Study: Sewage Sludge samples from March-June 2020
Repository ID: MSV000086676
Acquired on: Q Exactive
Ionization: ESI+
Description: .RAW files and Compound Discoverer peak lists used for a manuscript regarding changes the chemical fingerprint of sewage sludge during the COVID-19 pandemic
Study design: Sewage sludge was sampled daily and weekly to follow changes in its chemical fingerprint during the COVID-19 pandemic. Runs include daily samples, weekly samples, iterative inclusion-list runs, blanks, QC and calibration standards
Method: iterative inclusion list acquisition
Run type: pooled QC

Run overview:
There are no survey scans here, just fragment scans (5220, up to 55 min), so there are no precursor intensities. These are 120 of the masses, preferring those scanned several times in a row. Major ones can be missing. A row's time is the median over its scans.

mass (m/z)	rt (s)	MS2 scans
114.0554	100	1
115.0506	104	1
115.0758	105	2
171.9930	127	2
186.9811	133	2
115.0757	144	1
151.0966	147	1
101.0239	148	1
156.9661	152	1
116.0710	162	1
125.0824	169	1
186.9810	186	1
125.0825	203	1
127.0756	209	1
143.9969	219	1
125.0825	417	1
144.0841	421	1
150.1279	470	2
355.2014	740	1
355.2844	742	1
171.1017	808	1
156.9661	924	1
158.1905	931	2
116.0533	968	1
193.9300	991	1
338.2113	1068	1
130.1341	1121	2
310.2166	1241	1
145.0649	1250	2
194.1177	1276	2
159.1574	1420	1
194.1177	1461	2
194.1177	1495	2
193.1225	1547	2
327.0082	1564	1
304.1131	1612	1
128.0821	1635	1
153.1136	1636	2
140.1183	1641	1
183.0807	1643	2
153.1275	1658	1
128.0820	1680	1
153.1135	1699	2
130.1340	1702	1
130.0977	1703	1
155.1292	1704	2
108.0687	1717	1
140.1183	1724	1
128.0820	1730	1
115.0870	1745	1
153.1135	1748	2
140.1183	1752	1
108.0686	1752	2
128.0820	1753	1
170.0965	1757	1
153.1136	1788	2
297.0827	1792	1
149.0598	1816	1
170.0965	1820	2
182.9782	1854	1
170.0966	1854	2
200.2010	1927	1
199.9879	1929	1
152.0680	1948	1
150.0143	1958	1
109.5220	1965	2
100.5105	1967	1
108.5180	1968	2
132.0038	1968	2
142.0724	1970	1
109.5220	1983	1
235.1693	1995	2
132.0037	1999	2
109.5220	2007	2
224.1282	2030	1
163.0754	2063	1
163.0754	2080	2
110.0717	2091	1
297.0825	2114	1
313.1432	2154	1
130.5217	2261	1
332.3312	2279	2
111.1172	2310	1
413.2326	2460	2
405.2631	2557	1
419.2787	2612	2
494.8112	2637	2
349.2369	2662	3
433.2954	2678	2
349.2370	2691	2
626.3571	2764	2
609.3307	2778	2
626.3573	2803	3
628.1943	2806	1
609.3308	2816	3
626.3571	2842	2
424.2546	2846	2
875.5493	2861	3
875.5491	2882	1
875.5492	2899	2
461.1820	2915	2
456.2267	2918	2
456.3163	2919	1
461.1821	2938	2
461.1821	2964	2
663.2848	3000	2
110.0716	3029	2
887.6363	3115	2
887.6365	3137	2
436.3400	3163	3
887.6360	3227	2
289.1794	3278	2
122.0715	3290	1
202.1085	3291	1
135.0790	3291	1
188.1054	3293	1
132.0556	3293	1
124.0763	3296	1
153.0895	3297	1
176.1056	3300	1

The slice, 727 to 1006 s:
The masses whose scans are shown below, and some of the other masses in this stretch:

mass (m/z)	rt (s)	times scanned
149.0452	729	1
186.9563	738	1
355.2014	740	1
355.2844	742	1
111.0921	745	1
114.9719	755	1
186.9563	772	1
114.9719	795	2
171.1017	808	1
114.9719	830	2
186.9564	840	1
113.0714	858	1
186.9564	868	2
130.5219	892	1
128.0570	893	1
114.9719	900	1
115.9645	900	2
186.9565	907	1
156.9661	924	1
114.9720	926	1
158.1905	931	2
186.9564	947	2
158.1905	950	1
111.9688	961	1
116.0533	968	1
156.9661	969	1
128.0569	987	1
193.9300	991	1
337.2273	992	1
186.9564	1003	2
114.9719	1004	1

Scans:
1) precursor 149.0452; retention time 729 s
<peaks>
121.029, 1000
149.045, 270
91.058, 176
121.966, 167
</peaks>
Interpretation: C6H13S2+; most likely C6H12S2 as [M+H]+. No structure assigned.

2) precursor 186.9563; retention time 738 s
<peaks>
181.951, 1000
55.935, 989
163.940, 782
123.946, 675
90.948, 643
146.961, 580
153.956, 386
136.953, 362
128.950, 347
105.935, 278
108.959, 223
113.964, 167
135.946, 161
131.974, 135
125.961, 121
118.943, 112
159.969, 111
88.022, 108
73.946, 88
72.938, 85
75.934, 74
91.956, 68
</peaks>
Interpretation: Reads as inorganic or metal-containing ion.

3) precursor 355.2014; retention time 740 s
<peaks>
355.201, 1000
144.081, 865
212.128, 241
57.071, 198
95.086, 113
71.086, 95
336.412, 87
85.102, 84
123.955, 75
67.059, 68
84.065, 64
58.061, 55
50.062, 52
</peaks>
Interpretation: Composition C21H27N2O3+; not identified further. Class: Indoles and derivatives.
Assigned peaks: 57.071 C4H9+ | 71.086 C5H11+ | 85.102 C6H13+ | 95.086 C7H11+ | 144.081 C10H10N+ | 212.128 C11H18NO3+ | 355.201 C21H27N2O3+ precursor

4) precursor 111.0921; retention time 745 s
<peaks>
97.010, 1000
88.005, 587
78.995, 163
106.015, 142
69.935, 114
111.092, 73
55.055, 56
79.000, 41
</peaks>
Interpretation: Tentative composition C6H11N2+. Possibly formed in the source. Some main peaks are unassigned, so the spectrum may be mixed.

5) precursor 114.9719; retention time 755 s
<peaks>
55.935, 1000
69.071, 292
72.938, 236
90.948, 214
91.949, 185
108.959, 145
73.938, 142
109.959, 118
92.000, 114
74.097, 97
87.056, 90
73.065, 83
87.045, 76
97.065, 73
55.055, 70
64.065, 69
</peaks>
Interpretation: Reads as inorganic or metal-containing ion.

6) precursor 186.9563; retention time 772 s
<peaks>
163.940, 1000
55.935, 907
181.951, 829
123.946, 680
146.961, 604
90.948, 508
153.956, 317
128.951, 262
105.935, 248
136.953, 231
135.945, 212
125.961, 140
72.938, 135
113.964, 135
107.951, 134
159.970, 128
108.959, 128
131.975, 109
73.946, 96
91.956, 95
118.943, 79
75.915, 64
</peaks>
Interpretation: Reads as inorganic or metal-containing ion.

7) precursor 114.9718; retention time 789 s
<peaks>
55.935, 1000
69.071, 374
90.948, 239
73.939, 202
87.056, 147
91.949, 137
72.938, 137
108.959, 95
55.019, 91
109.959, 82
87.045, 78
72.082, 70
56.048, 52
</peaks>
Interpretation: Reads as inorganic or metal-containing ion.

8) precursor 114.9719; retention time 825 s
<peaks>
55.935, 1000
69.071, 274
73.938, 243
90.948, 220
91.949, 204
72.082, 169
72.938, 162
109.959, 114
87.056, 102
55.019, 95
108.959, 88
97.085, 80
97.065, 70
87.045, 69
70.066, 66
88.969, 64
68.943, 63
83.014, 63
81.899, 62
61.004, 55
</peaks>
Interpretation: Reads as inorganic or metal-containing ion.

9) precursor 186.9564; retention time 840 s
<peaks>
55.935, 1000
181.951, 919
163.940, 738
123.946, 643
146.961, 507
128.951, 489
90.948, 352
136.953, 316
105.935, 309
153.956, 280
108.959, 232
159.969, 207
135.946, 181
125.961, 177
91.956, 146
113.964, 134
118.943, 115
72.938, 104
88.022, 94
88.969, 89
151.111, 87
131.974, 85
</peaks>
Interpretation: Reads as inorganic or metal-containing ion.

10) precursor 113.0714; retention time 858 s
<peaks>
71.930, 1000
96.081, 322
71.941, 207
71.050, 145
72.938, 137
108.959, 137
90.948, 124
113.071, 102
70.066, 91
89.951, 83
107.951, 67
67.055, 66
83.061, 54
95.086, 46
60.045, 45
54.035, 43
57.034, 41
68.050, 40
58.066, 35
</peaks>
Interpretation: Tentative composition C5H9N2O+. This spectrum alone may not be enough to confirm it. Some main peaks are unassigned, so the spectrum may be mixed.

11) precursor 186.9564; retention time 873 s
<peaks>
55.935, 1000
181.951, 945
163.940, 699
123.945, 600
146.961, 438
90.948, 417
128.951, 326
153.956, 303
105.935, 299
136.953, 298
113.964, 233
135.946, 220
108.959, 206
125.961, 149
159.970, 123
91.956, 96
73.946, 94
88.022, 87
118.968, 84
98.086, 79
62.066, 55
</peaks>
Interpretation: Reads as inorganic or metal-containing ion.

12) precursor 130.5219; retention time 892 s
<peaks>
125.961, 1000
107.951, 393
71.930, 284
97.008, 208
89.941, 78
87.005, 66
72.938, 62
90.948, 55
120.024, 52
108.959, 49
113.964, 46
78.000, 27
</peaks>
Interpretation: Reads as inorganic or metal-containing ion.

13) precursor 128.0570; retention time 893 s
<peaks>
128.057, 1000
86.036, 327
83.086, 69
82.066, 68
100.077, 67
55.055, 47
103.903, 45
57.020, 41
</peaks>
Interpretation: C3H6N5O+; most likely C3H5N5O as [M+H]+. No structure assigned. Class: Triazines.
Candidates for C3H5N5O [M+H]+, with the chance of each: Ammeline, Nc1nc(N)nc(O)n1 0.43 | not listed 0.57

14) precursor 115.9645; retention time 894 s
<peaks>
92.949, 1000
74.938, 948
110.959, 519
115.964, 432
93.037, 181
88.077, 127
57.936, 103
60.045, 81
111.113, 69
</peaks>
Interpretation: Reads as inorganic or metal-containing ion.

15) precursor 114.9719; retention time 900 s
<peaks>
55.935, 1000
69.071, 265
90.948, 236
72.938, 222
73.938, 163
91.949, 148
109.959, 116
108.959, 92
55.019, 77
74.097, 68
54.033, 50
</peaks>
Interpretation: Reads as inorganic or metal-containing ion.

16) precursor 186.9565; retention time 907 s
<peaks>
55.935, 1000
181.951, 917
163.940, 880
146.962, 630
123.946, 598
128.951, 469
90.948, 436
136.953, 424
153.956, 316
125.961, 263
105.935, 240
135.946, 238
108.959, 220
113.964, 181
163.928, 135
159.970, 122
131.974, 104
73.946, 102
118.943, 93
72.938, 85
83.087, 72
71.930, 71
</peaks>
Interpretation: Reads as inorganic or metal-containing ion.

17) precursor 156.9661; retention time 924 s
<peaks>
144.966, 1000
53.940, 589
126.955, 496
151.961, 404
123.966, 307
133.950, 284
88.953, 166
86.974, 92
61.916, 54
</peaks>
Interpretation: Reads as inorganic or metal-containing ion.

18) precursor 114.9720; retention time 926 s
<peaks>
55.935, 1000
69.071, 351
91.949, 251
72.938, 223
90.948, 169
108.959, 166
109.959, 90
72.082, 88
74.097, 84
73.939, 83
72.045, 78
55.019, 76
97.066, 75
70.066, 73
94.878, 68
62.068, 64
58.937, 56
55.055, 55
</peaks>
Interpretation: Reads as inorganic or metal-containing ion.

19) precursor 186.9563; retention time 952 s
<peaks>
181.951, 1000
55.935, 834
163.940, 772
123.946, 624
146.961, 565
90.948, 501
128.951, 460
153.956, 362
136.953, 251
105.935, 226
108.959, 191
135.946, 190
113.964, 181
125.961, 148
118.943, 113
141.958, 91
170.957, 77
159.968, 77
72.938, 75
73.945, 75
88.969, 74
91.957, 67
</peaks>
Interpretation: Reads as inorganic or metal-containing ion.

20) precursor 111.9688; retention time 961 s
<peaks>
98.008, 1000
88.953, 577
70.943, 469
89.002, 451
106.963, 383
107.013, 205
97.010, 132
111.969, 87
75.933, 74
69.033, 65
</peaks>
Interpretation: Reads as inorganic or metal-containing ion. A better scan would help confirm this.

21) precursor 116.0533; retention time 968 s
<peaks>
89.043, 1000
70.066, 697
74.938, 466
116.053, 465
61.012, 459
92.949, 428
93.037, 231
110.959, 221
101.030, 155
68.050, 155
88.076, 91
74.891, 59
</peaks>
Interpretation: Mass differences fit HCN to 89.043, CH4S to 68.050.

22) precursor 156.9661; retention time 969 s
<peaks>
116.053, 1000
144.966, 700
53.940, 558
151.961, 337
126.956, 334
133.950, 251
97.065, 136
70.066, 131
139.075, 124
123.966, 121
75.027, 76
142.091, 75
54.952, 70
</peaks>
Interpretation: Mass differences fit CH2O to 126.956.

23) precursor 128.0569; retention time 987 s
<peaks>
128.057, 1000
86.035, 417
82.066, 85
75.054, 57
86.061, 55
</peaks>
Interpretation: Tentative composition C3H6N5O+.
Candidates for C3H5N5O [M+H]+, with the chance of each: Ammeline, Nc1nc(N)nc(O)n1 0.48 | not listed 0.52

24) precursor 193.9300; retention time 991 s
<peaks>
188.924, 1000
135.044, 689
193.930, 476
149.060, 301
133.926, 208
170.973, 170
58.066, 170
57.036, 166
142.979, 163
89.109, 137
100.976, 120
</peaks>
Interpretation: Reads as inorganic or metal-containing ion. A better scan would help confirm this.

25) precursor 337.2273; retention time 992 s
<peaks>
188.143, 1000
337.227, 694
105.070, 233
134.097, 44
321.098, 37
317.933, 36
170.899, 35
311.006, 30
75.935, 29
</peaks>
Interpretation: Composition C22H29N2O+; not identified further. Class: Piperidines.
Assigned peaks: 105.070 C8H9+ | 134.097 C9H12N+ | 188.143 C13H18N+ | 337.227 C22H29N2O+ precursor

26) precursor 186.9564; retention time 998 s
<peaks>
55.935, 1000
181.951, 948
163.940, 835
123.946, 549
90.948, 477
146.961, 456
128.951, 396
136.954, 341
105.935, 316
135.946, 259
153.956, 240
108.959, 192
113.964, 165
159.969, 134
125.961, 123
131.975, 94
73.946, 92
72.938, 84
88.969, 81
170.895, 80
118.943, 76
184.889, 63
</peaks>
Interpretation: Reads as inorganic or metal-containing ion.

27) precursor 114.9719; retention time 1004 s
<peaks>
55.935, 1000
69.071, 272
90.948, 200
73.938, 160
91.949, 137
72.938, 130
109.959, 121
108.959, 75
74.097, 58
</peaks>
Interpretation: Reads as inorganic or metal-containing ion.

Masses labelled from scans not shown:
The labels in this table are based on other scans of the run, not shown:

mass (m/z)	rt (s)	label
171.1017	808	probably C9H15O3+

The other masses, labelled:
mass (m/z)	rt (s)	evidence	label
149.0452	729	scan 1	probably C6H12S2 [M+H]+
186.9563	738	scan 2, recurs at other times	probably an inorganic or metal-containing ion (perhaps background, or a peak's tail)
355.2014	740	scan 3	C21H27N2O3+
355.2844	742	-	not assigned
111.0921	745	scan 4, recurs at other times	tentatively C6H11N2+ (the spectrum may be mixed) (perhaps background, or a peak's tail)
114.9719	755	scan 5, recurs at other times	probably an inorganic or metal-containing ion (perhaps background, or a peak's tail)
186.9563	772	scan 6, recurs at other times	probably an inorganic or metal-containing ion (perhaps background, or a peak's tail)
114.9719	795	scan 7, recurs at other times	probably an inorganic or metal-containing ion (perhaps background, or a peak's tail)
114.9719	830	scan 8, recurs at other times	probably an inorganic or metal-containing ion (perhaps background, or a peak's tail)
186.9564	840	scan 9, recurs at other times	probably an inorganic or metal-containing ion (perhaps background, or a peak's tail)
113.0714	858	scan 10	tentatively C5H9N2O+ (the spectrum may be mixed)
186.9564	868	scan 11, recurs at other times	probably an inorganic or metal-containing ion (perhaps background, or a peak's tail)
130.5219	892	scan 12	probably an inorganic or metal-containing ion
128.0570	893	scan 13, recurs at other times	probably C3H5N5O [M+H]+ (perhaps background, or a peak's tail)
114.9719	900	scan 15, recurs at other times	probably an inorganic or metal-containing ion (perhaps background, or a peak's tail)
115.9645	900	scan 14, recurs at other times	probably an inorganic or metal-containing ion (perhaps background, or a peak's tail)
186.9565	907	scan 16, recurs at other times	probably an inorganic or metal-containing ion (perhaps background, or a peak's tail)
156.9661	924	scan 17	probably an inorganic or metal-containing ion
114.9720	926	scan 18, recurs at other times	probably an inorganic or metal-containing ion (perhaps background, or a peak's tail)
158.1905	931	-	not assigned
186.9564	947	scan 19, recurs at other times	probably an inorganic or metal-containing ion (perhaps background, or a peak's tail)
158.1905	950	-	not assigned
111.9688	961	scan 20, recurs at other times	probably an inorganic or metal-containing ion (perhaps background, or a peak's tail)
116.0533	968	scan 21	not assigned
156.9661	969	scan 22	not assigned
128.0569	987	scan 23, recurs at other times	tentatively C3H6N5O+ (perhaps background, or a peak's tail)
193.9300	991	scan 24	probably an inorganic or metal-containing ion
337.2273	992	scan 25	C22H29N2O+
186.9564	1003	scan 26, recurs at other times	probably an inorganic or metal-containing ion (perhaps background, or a peak's tail)
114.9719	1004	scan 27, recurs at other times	probably an inorganic or metal-containing ion (perhaps background, or a peak's tail)